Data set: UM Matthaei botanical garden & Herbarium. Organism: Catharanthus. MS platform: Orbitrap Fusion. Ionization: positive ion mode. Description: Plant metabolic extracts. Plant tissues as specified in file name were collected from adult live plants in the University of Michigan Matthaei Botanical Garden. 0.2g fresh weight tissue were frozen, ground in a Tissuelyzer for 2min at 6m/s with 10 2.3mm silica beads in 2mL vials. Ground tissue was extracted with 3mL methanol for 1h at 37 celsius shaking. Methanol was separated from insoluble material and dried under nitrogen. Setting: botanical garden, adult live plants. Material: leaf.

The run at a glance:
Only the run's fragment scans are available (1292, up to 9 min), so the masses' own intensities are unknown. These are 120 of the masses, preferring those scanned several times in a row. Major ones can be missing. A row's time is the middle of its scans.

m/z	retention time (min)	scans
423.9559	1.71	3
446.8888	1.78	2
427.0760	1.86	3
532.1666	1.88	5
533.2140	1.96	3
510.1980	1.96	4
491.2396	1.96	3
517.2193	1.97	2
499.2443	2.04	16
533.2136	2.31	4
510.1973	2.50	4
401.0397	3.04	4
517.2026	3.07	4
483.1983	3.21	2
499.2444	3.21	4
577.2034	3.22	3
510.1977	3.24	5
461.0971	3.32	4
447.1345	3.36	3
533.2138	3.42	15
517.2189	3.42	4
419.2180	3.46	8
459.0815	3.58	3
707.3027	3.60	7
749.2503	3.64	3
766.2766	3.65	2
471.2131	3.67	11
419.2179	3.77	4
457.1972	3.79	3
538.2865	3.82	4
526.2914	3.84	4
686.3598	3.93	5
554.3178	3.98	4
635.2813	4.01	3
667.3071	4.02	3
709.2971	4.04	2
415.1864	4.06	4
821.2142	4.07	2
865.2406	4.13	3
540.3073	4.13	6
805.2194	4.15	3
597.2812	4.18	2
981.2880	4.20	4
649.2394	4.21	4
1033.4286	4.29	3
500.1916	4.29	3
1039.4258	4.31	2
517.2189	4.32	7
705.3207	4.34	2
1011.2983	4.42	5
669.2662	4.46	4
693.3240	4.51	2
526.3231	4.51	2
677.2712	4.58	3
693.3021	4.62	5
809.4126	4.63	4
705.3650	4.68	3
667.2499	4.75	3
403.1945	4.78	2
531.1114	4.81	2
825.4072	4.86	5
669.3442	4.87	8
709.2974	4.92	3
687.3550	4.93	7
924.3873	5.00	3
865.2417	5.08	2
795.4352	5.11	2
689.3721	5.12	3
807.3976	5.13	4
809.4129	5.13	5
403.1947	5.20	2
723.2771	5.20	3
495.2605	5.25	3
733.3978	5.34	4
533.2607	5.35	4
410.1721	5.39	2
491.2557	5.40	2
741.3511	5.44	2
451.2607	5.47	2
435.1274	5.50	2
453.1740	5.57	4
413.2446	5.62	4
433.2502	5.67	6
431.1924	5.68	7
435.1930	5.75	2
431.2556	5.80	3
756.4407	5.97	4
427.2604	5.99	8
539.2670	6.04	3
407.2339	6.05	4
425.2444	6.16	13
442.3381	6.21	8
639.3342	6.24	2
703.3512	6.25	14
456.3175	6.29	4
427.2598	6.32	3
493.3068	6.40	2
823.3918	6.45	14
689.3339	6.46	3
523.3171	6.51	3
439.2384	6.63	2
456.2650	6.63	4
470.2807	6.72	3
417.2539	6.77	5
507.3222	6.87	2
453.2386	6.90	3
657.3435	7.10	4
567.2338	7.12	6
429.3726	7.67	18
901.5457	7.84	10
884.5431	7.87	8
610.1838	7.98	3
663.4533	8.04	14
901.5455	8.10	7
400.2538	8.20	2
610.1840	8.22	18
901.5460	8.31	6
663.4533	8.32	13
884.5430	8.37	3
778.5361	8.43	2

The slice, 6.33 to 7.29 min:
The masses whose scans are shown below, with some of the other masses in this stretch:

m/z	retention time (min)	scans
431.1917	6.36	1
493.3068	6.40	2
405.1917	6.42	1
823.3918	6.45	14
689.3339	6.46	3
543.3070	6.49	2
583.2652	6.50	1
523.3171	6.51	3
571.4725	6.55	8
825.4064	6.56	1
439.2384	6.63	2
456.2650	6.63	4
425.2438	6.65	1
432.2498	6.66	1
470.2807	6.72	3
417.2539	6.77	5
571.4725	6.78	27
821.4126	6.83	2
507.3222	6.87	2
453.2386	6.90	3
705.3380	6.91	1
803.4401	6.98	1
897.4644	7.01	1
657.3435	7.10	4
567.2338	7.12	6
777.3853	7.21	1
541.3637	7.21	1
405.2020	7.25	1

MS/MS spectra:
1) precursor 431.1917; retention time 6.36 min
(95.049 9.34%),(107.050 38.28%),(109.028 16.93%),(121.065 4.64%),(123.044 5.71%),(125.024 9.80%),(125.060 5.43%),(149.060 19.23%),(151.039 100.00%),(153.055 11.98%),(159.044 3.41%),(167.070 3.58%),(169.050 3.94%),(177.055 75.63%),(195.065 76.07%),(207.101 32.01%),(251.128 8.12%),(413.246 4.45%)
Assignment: Likely formula C20H30O10 ([M+H]+, ion C20H31O10+). Estimated probability 0.96.
Ranked candidates: 48% C=CC1C(OC2OC(CO)C(O)C(O)C2O)OC=C(C(=O)OCCCC)C1CC=O as [M+H]+ | 13% C=CC1C(OC2OC(CO)C(O)C(O)C2O)OC=C2C(=O)OC(OCCCC)CC21 as [M+H]+ | 8% C=CC1C(OC2OC(CO)C(O)C(O)C2O)OC=C(C(=O)OCCCC)C1CC(O)O as [M+H-H2O]+ | 31% something else
Assigned peaks: 95.049 C6H7O+ | 107.050 C7H7O+ | 109.028 C6H5O2+ | 121.065 C8H9O+ | 123.044 C7H7O2+ | 125.024 C6H5O3+ | 125.060 C7H9O2+ | 149.060 C9H9O2+ | 151.039 C8H7O3+ | 153.055 C8H9O3+ | 177.055 C10H9O3+ | 195.065 C10H11O4+ | 207.101 C12H15O3+ | 251.128 C14H19O4+

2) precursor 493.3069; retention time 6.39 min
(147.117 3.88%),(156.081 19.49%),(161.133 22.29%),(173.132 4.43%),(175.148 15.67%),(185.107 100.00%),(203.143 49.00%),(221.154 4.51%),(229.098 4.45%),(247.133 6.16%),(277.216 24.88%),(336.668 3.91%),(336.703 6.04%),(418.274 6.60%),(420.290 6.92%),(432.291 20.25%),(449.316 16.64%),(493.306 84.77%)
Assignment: Likely formula C30H40N2O4 ([M+H]+, ion C30H41N2O4+). Estimated probability 0.73.
Assigned peaks: 156.081 C11H10N+ | 161.133 C12H17+ | 173.132 C13H17+ | 175.148 C13H19+ | 185.107 C12H13N2+ | 203.143 C14H19O+ | 221.154 C14H21O2+ | 229.098 C13H13N2O2+ | 247.133 C15H19O3+ | 277.216 C18H29O2+ | 418.274 C28H36NO2+ (C2H5NO2 lost) | 420.290 C28H38NO2+ (C2H3NO2 lost) | 432.291 C29H38NO2+ (CH3NO2 lost) | 449.316 C29H41N2O2+ (CO2 lost) | 493.306 precursor

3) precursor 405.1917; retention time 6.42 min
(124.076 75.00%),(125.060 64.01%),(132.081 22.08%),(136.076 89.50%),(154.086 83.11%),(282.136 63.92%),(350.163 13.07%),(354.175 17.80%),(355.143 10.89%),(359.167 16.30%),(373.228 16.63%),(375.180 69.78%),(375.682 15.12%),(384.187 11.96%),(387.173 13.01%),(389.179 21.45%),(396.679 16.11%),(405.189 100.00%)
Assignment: Ion formula probably C22H29O7+. A better scan would help confirm this. Much of the strong signal is not assigned to this ion.

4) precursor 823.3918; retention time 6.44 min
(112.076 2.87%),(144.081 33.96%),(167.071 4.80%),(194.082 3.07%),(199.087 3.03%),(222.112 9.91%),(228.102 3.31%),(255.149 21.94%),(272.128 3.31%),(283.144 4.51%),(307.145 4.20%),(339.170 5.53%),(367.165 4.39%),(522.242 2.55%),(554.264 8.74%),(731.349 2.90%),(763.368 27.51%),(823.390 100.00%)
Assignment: [M+H]+ of C46H54N4O10; a weak lead is CCC1=CN(C=O)CCc2c([nH]c3ccccc23)C(C(=O)OC)(c2cc3c(cc2OC)N(C)C2C(O)(C(=O)OC)C(OC(C)=O)C4(CC)C=CCN5CCC32C54)CC(=O)C1 or something close to it. Estimated probability 0.52.
Ranked candidates for C46H54N4O10 [M+H]+: 21% CCC1=CN(C=O)CCc2c([nH]c3ccccc23)C(C(=O)OC)(c2cc3c(cc2OC)N(C)C2C(O)(C(=O)OC)C(OC(C)=O)C4(CC)C=CCN5CCC32C54)CC(=O)C1 | 7% CCC12OC1C1CN(CCc3c([nH]c4ccccc34)C(C(=O)OC)(c3cc4c(cc3OC)N(C)C3C(O)(C(=O)OC)C(OC(C)=O)C5(CC)C=CCN6CCC43C65)C1)C2=O | 72% something else
Assigned peaks: 112.076 C6H10NO+ | 144.081 C10H10N+ | 167.071 C9H11O3+ | 194.082 C10H12NO3+ | 199.087 C12H11N2O+ | 228.102 C14H14NO2+ | 255.149 C16H19N2O+ | 272.128 C16H18NO3+ | 283.144 C17H19N2O2+ | 307.145 C19H19N2O2+ | 339.170 C20H23N2O3+ | 367.165 C21H23N2O4+ | 554.264 C33H36N3O5+ | 763.368 C44H51N4O8+ (C2H4O2 lost) | 823.390 precursor

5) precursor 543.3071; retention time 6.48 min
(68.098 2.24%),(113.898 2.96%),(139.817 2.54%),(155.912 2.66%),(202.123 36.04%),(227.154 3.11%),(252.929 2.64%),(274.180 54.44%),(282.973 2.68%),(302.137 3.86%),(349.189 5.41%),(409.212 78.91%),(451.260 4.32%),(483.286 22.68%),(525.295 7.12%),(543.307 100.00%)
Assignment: Mass differences fit C2H4O2 to 483.286. Candidate ion formulas, none certain: C30H43N2O7+ 0.60. If right, neutral C30H42N2O7, [M+H]+. Assuming C30H43N2O7+: fragment formulas: 525.295 C30H41N2O6+, 483.286 C28H39N2O5+, 451.260 C27H35N2O4+, 409.212 C24H29N2O4+, 274.180 C17H24NO2+, 202.123 C13H16NO+. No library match.

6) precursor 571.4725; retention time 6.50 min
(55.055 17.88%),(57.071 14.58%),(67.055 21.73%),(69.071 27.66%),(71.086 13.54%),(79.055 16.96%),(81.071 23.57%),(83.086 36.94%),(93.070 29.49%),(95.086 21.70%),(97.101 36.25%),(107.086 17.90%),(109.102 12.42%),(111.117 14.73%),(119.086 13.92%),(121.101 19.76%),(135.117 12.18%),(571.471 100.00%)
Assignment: The ion is C37H63O4+. Estimated probability 0.99. Likely class: Glycerolipids.
Assigned peaks: 55.055 C4H7+ | 57.071 C4H9+ | 67.055 C5H7+ | 69.071 C5H9+ | 71.086 C5H11+ | 79.055 C6H7+ | 81.071 C6H9+ | 83.086 C6H11+ | 93.070 C7H9+ | 95.086 C7H11+ | 97.101 C7H13+ | 107.086 C8H11+ | 109.102 C8H13+ | 111.117 C8H15+ | 119.086 C9H11+ | 121.101 C9H13+ | 135.117 C10H15+ | 571.471 precursor

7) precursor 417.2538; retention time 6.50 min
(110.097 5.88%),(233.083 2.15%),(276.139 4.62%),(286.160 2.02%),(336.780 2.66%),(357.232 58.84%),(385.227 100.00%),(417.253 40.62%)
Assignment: Ion formula probably C27H33N2O2+. Estimated probability 0.90.
Assigned peaks: 110.097 C7H12N+ | 276.139 C19H18NO+ | 357.232 C25H29N2+ (C2H4O2 lost) | 385.227 C26H29N2O+ (CH4O lost) | 417.253 precursor

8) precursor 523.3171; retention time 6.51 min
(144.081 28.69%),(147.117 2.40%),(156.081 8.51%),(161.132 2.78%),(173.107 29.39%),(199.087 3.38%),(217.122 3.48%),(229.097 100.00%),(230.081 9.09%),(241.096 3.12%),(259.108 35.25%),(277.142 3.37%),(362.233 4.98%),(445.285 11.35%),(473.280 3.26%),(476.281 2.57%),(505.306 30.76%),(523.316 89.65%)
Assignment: Likely formula C31H42N2O5 ([M+H]+, ion C31H43N2O5+). Estimated probability 0.89.
Assigned peaks: 144.081 C10H10N+ | 156.081 C11H10N+ | 173.107 C11H13N2+ | 229.097 C13H13N2O2+ | 230.081 C13H12NO3+ | 259.108 C14H15N2O3+ | 362.233 C21H32NO4+ | 445.285 C29H37N2O2+ (C2H6O3 lost) | 505.306 C31H41N2O4+ (H2O lost) | 523.316 precursor

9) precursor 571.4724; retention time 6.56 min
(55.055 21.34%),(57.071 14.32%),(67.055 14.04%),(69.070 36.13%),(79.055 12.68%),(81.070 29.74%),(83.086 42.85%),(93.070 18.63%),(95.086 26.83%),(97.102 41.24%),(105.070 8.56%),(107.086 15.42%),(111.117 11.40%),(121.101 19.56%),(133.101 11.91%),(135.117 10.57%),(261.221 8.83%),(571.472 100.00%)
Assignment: The ion is C37H63O4+. Estimated probability 0.99. Likely class: Glycerolipids.
Assigned peaks: 55.055 C4H7+ | 57.071 C4H9+ | 67.055 C5H7+ | 69.070 C5H9+ | 79.055 C6H7+ | 81.070 C6H9+ | 83.086 C6H11+ | 93.070 C7H9+ | 95.086 C7H11+ | 97.102 C7H13+ | 105.070 C8H9+ | 107.086 C8H11+ | 111.117 C8H15+ | 121.101 C9H13+ | 133.101 C10H13+ | 135.117 C10H15+ | 261.221 C18H29O+ | 571.472 precursor

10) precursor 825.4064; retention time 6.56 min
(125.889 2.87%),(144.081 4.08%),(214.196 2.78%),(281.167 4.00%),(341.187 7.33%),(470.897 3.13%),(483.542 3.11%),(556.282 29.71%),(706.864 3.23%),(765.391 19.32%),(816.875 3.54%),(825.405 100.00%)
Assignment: [M+H]+ of C46H56N4O10; best candidate, uncertain: CCC(=O)CC1CN(C=O)CCc2c([nH]c3ccccc23)C(C(=O)OC)(c2cc3c(cc2OC)N(C)C2C(O)(C(=O)OC)C(OC(C)=O)C4(CC)C=CCN5CCC32C54)C1. Estimated probability 0.53.
Ranked candidates for C46H56N4O10 [M+H]+: 53% CCC(=O)CC1CN(C=O)CCc2c([nH]c3ccccc23)C(C(=O)OC)(c2cc3c(cc2OC)N(C)C2C(O)(C(=O)OC)C(OC(C)=O)C4(CC)C=CCN5CCC32C54)C1 | 6% CCC12C[N+]3([O-])CCc4c([nH]c5ccccc45)C(OC(C)=O)(c4cc5c(cc4OC)N(C)C4C(O)(C(=O)OC)C(OC(C)=O)C6(CC)C=CCN7CCC54C76)CC(C3)C1O2 | 4% Vincristine, CCC1(O)CC2CN(CCc3c([nH]c4ccccc34)C(C(=O)OC)(c3cc4c(cc3OC)N(C=O)C3C(O)(C(=O)OC)C(OC(C)=O)C5(CC)C=CCN6CCC43C65)C2)C1 | 4% CCC1(O)CC2CN(CCc3c([nH]c4ccccc34)C(C(=O)OC)(c3ccc4c(c3OC)N(C=O)C3C(O)(C(=O)OC)C(OC(C)=O)C5(CC)C=CCN6CCC43C65)C2)C1 | 33% something else
Assigned peaks: 144.081 C10H10N+ | 341.187 C20H25N2O3+ | 825.405 precursor

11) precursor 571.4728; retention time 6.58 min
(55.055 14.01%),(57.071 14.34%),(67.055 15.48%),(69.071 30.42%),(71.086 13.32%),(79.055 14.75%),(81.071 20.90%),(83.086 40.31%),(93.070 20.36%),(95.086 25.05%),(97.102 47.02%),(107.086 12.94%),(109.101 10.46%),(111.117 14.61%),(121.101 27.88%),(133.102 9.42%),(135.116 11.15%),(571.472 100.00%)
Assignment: The ion is C37H63O4+. Estimated probability 0.99. Likely class: Glycerolipids.
Assigned peaks: 55.055 C4H7+ | 57.071 C4H9+ | 67.055 C5H7+ | 69.071 C5H9+ | 71.086 C5H11+ | 79.055 C6H7+ | 81.071 C6H9+ | 83.086 C6H11+ | 93.070 C7H9+ | 95.086 C7H11+ | 97.102 C7H13+ | 107.086 C8H11+ | 109.101 C8H13+ | 111.117 C8H15+ | 121.101 C9H13+ | 133.102 C10H13+ | 135.116 C10H15+ | 571.472 precursor

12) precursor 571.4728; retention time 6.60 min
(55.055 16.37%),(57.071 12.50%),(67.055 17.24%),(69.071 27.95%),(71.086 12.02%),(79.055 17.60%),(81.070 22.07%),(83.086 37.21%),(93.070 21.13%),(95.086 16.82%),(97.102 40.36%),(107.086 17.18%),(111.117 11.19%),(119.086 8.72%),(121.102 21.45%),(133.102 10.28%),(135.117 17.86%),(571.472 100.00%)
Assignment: The ion is C37H63O4+. Estimated probability 0.99. Likely class: Glycerolipids.
Assigned peaks: 55.055 C4H7+ | 57.071 C4H9+ | 67.055 C5H7+ | 69.071 C5H9+ | 71.086 C5H11+ | 79.055 C6H7+ | 81.070 C6H9+ | 83.086 C6H11+ | 93.070 C7H9+ | 95.086 C7H11+ | 97.102 C7H13+ | 107.086 C8H11+ | 111.117 C8H15+ | 119.086 C9H11+ | 121.102 C9H13+ | 133.102 C10H13+ | 135.117 C10H15+ | 571.472 precursor

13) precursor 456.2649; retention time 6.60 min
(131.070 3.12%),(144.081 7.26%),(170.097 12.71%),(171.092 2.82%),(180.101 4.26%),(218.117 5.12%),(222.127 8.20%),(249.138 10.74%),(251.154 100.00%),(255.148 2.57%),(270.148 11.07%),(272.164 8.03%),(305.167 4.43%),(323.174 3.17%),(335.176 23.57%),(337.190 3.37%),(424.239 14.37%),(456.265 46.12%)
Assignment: The ion is C29H34N3O2+. Estimated probability 0.96.
Assigned peaks: 144.081 C10H10N+ | 170.097 C12H12N+ | 180.101 C10H14NO2+ | 218.117 C13H16NO2+ | 222.127 C16H16N+ | 249.138 C17H17N2+ | 251.154 C17H19N2+ | 270.148 C17H20NO2+ | 272.164 C17H22NO2+ | 335.176 C21H23N2O2+ | 424.239 C28H30N3O+ (CH4O lost) | 456.265 precursor

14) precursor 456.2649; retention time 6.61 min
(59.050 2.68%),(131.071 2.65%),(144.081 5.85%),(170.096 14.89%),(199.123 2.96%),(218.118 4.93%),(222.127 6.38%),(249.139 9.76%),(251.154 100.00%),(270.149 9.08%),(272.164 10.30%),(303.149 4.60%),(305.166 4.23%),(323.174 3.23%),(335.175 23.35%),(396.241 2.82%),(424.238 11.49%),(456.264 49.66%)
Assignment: The ion is C29H34N3O2+. Estimated probability 0.96.
Assigned peaks: 144.081 C10H10N+ | 170.096 C12H12N+ | 218.118 C13H16NO2+ | 222.127 C16H16N+ | 249.139 C17H17N2+ | 251.154 C17H19N2+ | 270.149 C17H20NO2+ | 272.164 C17H22NO2+ | 303.149 C20H19N2O+ | 305.166 C20H21N2O+ | 335.175 C21H23N2O2+ | 424.238 C28H30N3O+ (CH4O lost) | 456.264 precursor

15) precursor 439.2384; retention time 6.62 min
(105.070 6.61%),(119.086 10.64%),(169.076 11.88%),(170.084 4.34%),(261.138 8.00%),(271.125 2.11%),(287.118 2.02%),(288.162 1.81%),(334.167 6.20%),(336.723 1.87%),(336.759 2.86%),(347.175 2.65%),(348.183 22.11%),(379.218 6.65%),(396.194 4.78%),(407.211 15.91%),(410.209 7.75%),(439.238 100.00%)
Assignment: Ion formula probably C29H31N2O2+. Estimated probability 0.72.
Assigned peaks: 105.070 C8H9+ | 119.086 C9H11+ | 169.076 C11H9N2+ | 170.084 C11H10N2+• | 261.138 C18H17N2+ | 287.118 C19H15N2O+ | 334.167 C21H22N2O2+• | 347.175 C22H23N2O2+ (C7H8 lost) | 348.183 C22H24N2O2+• | 379.218 C27H27N2+ (C2H4O2 lost) | 407.211 C28H27N2O+ (CH4O lost) | 439.238 precursor

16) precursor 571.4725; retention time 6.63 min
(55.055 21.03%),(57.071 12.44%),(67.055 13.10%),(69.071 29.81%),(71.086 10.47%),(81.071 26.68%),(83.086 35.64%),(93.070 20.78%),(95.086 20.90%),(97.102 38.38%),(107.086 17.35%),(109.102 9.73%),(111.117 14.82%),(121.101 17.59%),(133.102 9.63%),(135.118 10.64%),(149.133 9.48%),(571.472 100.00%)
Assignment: The ion is C37H63O4+. Estimated probability 0.99. Likely class: Glycerolipids.
Assigned peaks: 55.055 C4H7+ | 57.071 C4H9+ | 67.055 C5H7+ | 69.071 C5H9+ | 71.086 C5H11+ | 81.071 C6H9+ | 83.086 C6H11+ | 93.070 C7H9+ | 95.086 C7H11+ | 97.102 C7H13+ | 107.086 C8H11+ | 109.102 C8H13+ | 111.117 C8H15+ | 121.101 C9H13+ | 133.102 C10H13+ | 135.118 C10H15+ | 149.133 C11H17+ | 571.472 precursor

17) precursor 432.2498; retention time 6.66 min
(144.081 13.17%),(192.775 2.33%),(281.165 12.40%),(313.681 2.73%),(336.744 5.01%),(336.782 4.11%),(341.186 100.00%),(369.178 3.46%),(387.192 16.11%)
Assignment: Ion formula probably C23H34N3O5+. Estimated probability 0.74.
Assigned peaks: 144.081 C10H10N+ | 281.165 C18H21N2O+ | 341.186 C20H25N2O3+ (C3H9NO2 lost) | 387.192 C21H27N2O5+ (C2H7N lost)

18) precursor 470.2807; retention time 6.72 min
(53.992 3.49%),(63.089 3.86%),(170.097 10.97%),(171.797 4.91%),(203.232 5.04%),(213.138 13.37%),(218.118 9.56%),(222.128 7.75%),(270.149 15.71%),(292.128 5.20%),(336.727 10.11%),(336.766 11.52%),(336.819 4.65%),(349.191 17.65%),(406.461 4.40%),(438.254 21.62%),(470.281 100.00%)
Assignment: The ion is C30H36N3O2+. Estimated probability 0.95.
Assigned peaks: 170.097 C12H12N+ | 213.138 C14H17N2+ | 218.118 C13H16NO2+ | 222.128 C16H16N+ | 270.149 C17H20NO2+ | 349.191 C22H25N2O2+ | 438.254 C29H32N3O+ (CH4O lost) | 470.281 precursor

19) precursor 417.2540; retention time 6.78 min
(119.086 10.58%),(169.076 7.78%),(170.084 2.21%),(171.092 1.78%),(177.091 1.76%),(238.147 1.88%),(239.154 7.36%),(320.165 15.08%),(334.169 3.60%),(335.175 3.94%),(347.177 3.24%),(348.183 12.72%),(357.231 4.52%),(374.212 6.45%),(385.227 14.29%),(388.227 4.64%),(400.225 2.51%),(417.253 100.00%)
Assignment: The ion is C27H33N2O2+. Estimated probability 0.97.
Assigned peaks: 119.086 C9H11+ | 169.076 C11H9N2+ | 170.084 C11H10N2+• | 171.092 C11H11N2+ | 177.091 C11H13O2+ | 238.147 C16H18N2+• | 239.154 C16H19N2+ | 320.165 C21H22NO2+ (C6H11N lost) | 334.169 C21H22N2O2+• | 335.175 C21H23N2O2+ (C6H10 lost) | 347.177 C22H23N2O2+ (C5H10 lost) | 348.183 C22H24N2O2+• | 357.231 C25H29N2+ (C2H4O2 lost) | 374.212 C25H28NO2+ (C2H5N lost) | 385.227 C26H29N2O+ (CH4O lost) | 388.227 C26H30NO2+ (CH3N lost) | 400.225 C27H30NO2+ (NH3 lost) | 417.253 precursor

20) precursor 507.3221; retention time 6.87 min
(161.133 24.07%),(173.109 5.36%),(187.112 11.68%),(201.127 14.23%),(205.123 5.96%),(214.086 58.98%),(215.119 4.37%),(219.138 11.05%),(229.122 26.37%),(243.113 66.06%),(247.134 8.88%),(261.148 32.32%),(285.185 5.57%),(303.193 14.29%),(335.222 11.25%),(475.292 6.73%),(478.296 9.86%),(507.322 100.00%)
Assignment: Ion formula probably C31H43N2O4+. Estimated probability 0.67.
Assigned peaks: 161.133 C12H17+ | 187.112 C13H15O+ | 201.127 C14H17O+ | 205.123 C13H17O2+ | 214.086 C13H12NO2+ | 215.119 C13H15N2O+ | 219.138 C14H19O2+ | 229.122 C15H17O2+ | 243.113 C14H15N2O2+ | 247.134 C15H19O3+ | 261.148 C16H21O3+ | 285.185 C19H25O2+ | 335.222 C20H31O4+ | 478.296 C30H40NO4+ (CH3N lost) | 507.322 precursor

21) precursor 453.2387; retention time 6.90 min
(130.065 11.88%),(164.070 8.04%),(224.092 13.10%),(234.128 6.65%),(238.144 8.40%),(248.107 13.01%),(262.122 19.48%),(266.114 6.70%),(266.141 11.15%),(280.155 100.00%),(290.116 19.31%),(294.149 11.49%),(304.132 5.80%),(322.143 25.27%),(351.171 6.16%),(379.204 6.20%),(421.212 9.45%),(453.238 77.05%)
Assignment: Likely formula C26H32N2O5 ([M+H]+, ion C26H33N2O5+). Estimated probability 0.95.
Assigned peaks: 130.065 C9H8N+ | 164.070 C9H10NO2+ | 224.092 C11H14NO4+ | 234.128 C17H16N+ | 238.144 C13H20NO3+ | 248.107 C17H14NO+ | 262.122 C18H16NO+ | 266.141 C17H18N2O+• | 280.155 C15H22NO4+ | 290.116 C19H16NO2+ | 294.149 C19H20NO2+ | 304.132 C20H18NO2+ | 322.143 C20H20NO3+ | 351.171 C21H23N2O3+ | 379.204 C23H27N2O3+ (C3H6O2 lost) | 421.212 C25H29N2O4+ (CH4O lost) | 453.238 precursor

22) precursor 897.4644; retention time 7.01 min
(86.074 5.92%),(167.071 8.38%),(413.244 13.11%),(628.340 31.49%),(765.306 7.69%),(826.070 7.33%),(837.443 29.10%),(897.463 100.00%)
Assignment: Mass differences fit C2H4O2 to 837.443. Small ions: 167.071 C9H11O3+. No confident formula. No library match.

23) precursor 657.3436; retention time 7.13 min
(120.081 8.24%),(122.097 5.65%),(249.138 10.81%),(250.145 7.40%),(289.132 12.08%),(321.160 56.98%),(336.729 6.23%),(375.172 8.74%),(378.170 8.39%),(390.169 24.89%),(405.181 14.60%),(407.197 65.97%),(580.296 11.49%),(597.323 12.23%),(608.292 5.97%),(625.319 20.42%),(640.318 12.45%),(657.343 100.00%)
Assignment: Likely formula C41H44N4O4 ([M+H]+, ion C41H45N4O4+). Estimated probability 0.97.
Assigned peaks: 120.081 C8H10N+ | 122.097 C8H12N+ | 249.138 C17H17N2+ | 250.145 C14H20NO3+ | 289.132 C16H19NO4+• | 321.160 C20H21N2O2+ | 375.172 C23H23N2O3+ | 378.170 C23H24NO4+ | 405.181 C24H25N2O4+ | 407.197 C24H27N2O4+ | 580.296 C39H38N3O2+ (C2H7NO2 lost) | 597.323 C39H41N4O2+ (C2H4O2 lost) | 608.292 C40H38N3O3+ | 625.319 C40H41N4O3+ (CH4O lost) | 640.318 C41H42N3O4+ (NH3 lost) | 657.343 precursor

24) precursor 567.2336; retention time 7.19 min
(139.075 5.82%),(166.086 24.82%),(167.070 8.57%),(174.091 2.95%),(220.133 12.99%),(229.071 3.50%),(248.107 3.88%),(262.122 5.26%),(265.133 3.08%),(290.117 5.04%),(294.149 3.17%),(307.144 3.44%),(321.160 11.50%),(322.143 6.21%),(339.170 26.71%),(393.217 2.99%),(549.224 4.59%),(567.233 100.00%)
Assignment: Ion formula probably C30H35N2O9+. Estimated probability 0.50.
Assigned peaks: 139.075 C8H11O2+ | 166.086 C9H12NO2+ | 167.070 C9H11O3+ | 174.091 C11H12NO+ | 220.133 C13H18NO2+ | 229.071 C10H13O6+ | 248.107 C17H14NO+ | 262.122 C18H16NO+ | 265.133 C17H17N2O+ | 290.117 C19H16NO2+ | 294.149 C19H20NO2+ | 307.144 C19H19N2O2+ | 321.160 C20H21N2O2+ | 322.143 C20H20NO3+ | 339.170 C20H23N2O3+ | 393.217 C24H29N2O3+ | 549.224 C30H33N2O8+ (H2O lost) | 567.233 precursor

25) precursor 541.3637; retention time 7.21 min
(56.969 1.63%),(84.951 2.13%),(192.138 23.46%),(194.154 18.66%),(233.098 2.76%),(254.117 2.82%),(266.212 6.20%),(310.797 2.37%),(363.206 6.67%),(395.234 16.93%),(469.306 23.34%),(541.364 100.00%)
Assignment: Ion formula probably C32H49N2O5+. Estimated probability 0.51.
Assigned peaks: 192.138 C12H18NO+ | 194.154 C12H20NO+ | 254.117 C16H16NO2+ | 266.212 C16H28NO2+ | 363.206 C20H29NO5+• | 395.234 C24H31N2O3+ | 469.306 C28H41N2O4+ (C4H8O lost) | 541.364 precursor

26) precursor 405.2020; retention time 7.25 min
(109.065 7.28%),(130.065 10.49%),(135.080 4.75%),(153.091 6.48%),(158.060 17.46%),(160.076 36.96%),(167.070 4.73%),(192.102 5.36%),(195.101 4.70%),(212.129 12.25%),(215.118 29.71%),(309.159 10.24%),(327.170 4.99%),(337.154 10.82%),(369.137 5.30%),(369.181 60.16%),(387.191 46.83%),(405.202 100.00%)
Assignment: Likely formula C21H28N2O6 ([M+H]+, ion C21H29N2O6+). Estimated probability 0.97.
Assigned peaks: 109.065 C7H9O+ | 130.065 C9H8N+ | 135.080 C9H11O+ | 153.091 C9H13O2+ | 158.060 C10H8NO+ | 160.076 C10H10NO+ | 167.070 C9H11O3+ | 192.102 C11H14NO2+ | 195.101 C11H15O3+ | 212.129 C11H18NO3+ | 215.118 C13H15N2O+ | 309.159 C19H21N2O2+ | 327.170 C19H23N2O3+ (C2H6O3 lost) | 337.154 C20H21N2O3+ | 369.181 C21H25N2O4+ (2 H2O lost) | 387.191 C21H27N2O5+ (H2O lost) | 405.202 precursor

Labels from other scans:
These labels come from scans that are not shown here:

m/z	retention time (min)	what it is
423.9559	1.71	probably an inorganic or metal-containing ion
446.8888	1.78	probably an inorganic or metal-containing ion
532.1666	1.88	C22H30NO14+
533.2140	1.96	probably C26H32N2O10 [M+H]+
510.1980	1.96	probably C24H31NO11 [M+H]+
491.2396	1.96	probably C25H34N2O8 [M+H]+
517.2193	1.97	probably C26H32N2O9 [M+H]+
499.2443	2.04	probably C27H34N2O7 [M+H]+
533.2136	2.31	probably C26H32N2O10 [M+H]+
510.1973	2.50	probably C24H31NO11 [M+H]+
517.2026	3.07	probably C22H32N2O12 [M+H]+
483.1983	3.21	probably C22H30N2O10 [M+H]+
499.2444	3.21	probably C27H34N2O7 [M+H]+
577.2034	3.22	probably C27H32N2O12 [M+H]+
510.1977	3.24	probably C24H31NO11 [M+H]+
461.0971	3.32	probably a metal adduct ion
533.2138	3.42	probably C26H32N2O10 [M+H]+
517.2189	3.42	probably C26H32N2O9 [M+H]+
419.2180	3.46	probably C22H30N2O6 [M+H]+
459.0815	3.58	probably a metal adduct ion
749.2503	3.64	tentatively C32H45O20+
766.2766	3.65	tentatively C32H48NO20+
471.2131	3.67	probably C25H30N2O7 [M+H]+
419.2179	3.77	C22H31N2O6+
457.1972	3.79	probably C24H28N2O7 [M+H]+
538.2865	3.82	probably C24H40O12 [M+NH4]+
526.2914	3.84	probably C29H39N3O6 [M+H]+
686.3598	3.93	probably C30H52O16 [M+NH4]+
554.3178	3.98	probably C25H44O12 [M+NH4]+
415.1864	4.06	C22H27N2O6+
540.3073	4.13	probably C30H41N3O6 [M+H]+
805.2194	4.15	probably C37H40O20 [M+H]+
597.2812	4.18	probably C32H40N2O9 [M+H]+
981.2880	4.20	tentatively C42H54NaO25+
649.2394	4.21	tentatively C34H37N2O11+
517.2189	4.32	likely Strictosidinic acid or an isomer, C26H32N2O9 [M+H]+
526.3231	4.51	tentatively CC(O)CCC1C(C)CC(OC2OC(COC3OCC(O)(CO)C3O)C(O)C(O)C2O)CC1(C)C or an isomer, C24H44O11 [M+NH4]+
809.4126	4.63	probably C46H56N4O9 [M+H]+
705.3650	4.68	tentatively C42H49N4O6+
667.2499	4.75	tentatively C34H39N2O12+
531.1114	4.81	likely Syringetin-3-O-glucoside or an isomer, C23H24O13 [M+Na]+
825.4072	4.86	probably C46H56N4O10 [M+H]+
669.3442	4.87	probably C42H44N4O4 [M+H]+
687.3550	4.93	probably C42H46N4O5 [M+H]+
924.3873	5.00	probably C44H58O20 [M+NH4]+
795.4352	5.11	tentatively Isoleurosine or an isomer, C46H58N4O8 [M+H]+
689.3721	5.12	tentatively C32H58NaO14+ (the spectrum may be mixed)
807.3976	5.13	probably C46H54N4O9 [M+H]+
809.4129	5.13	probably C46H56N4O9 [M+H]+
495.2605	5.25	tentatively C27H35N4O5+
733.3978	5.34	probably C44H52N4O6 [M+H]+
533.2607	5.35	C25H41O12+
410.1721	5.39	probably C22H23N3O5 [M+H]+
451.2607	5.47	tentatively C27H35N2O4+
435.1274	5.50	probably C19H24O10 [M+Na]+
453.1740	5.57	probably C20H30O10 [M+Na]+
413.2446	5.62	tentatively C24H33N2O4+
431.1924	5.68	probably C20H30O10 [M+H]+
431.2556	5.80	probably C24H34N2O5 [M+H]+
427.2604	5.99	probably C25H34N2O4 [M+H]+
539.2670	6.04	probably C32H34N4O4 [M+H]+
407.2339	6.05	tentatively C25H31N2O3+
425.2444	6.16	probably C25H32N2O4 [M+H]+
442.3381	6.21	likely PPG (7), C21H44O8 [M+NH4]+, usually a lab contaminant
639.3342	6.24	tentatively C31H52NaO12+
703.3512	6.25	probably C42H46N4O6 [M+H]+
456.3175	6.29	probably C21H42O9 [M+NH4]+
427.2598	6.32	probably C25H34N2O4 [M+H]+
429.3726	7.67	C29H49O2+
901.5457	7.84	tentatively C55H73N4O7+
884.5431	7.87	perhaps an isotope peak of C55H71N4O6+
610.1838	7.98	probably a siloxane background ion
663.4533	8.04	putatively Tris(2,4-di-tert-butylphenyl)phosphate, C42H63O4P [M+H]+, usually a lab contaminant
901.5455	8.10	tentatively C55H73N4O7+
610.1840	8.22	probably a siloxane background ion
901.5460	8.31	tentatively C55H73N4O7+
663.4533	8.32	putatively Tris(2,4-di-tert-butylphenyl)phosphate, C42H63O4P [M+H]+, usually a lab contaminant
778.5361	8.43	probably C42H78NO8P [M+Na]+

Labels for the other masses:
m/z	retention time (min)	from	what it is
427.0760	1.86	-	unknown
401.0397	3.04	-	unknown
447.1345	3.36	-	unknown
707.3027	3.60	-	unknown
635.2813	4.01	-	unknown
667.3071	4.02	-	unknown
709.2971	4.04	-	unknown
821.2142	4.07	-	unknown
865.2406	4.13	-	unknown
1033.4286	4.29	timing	probably [2M+H]+ of the molecule that gives 517.2189 (likely Strictosidinic acid or an isomer)
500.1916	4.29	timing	probably [M+H-NH3]+ of the molecule that gives 517.2189 (likely Strictosidinic acid or an isomer)
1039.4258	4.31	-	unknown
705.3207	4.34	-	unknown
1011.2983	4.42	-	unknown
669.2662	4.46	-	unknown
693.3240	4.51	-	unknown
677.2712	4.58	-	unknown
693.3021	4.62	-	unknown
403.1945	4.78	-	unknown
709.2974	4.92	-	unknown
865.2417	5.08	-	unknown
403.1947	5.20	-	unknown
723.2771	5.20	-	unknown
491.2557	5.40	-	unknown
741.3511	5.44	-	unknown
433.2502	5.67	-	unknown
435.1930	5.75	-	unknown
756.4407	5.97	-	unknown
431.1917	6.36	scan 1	probably C20H30O10 [M+H]+
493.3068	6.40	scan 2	probably C30H40N2O4 [M+H]+
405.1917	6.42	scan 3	tentatively C22H29O7+ (the spectrum may be mixed)
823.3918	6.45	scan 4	tentatively CCC1=CN(C=O)CCc2c([nH]c3ccccc23)C(C(=O)OC)(c2cc3c(cc2OC)N(C)C2C(O)(C(=O)OC)C(OC(C)=O)C4(CC)C=CCN5CCC32C54)CC(=O)C1 or an isomer, C46H54N4O10 [M+H]+
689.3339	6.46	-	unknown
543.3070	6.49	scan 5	unknown
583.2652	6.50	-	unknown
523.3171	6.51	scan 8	probably C31H42N2O5 [M+H]+
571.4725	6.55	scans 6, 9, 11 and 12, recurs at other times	C37H63O4+ (perhaps background, or a peak's tail)
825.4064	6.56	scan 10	tentatively CCC(=O)CC1CN(C=O)CCc2c([nH]c3ccccc23)C(C(=O)OC)(c2cc3c(cc2OC)N(C)C2C(O)(C(=O)OC)C(OC(C)=O)C4(CC)C=CCN5CCC32C54)C1, C46H56N4O10 [M+H]+
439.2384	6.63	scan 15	tentatively C29H31N2O2+
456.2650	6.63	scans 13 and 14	C29H34N3O2+
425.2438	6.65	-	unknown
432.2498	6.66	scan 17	tentatively C23H34N3O5+
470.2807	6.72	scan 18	C30H36N3O2+
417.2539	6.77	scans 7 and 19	tentatively C27H33N2O2+
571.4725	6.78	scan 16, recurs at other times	C37H63O4+ (perhaps background, or a peak's tail)
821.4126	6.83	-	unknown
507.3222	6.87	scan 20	tentatively C31H43N2O4+
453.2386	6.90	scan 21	probably C26H32N2O5 [M+H]+
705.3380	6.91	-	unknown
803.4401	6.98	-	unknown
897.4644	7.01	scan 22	unknown
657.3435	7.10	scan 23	probably C41H44N4O4 [M+H]+
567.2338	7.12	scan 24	tentatively C30H35N2O9+
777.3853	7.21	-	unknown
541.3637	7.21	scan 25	tentatively C32H49N2O5+
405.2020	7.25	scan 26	probably C21H28N2O6 [M+H]+
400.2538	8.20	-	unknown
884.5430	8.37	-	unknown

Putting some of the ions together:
- At 4.32 min, 3 masses probably come from one molecule, likely Strictosidinic acid or an isomer (C26H32N2O9): 517.2189 [M+H]+, 1033.4286 [2M+H]+ and 500.1916 [M+H-NH3]+.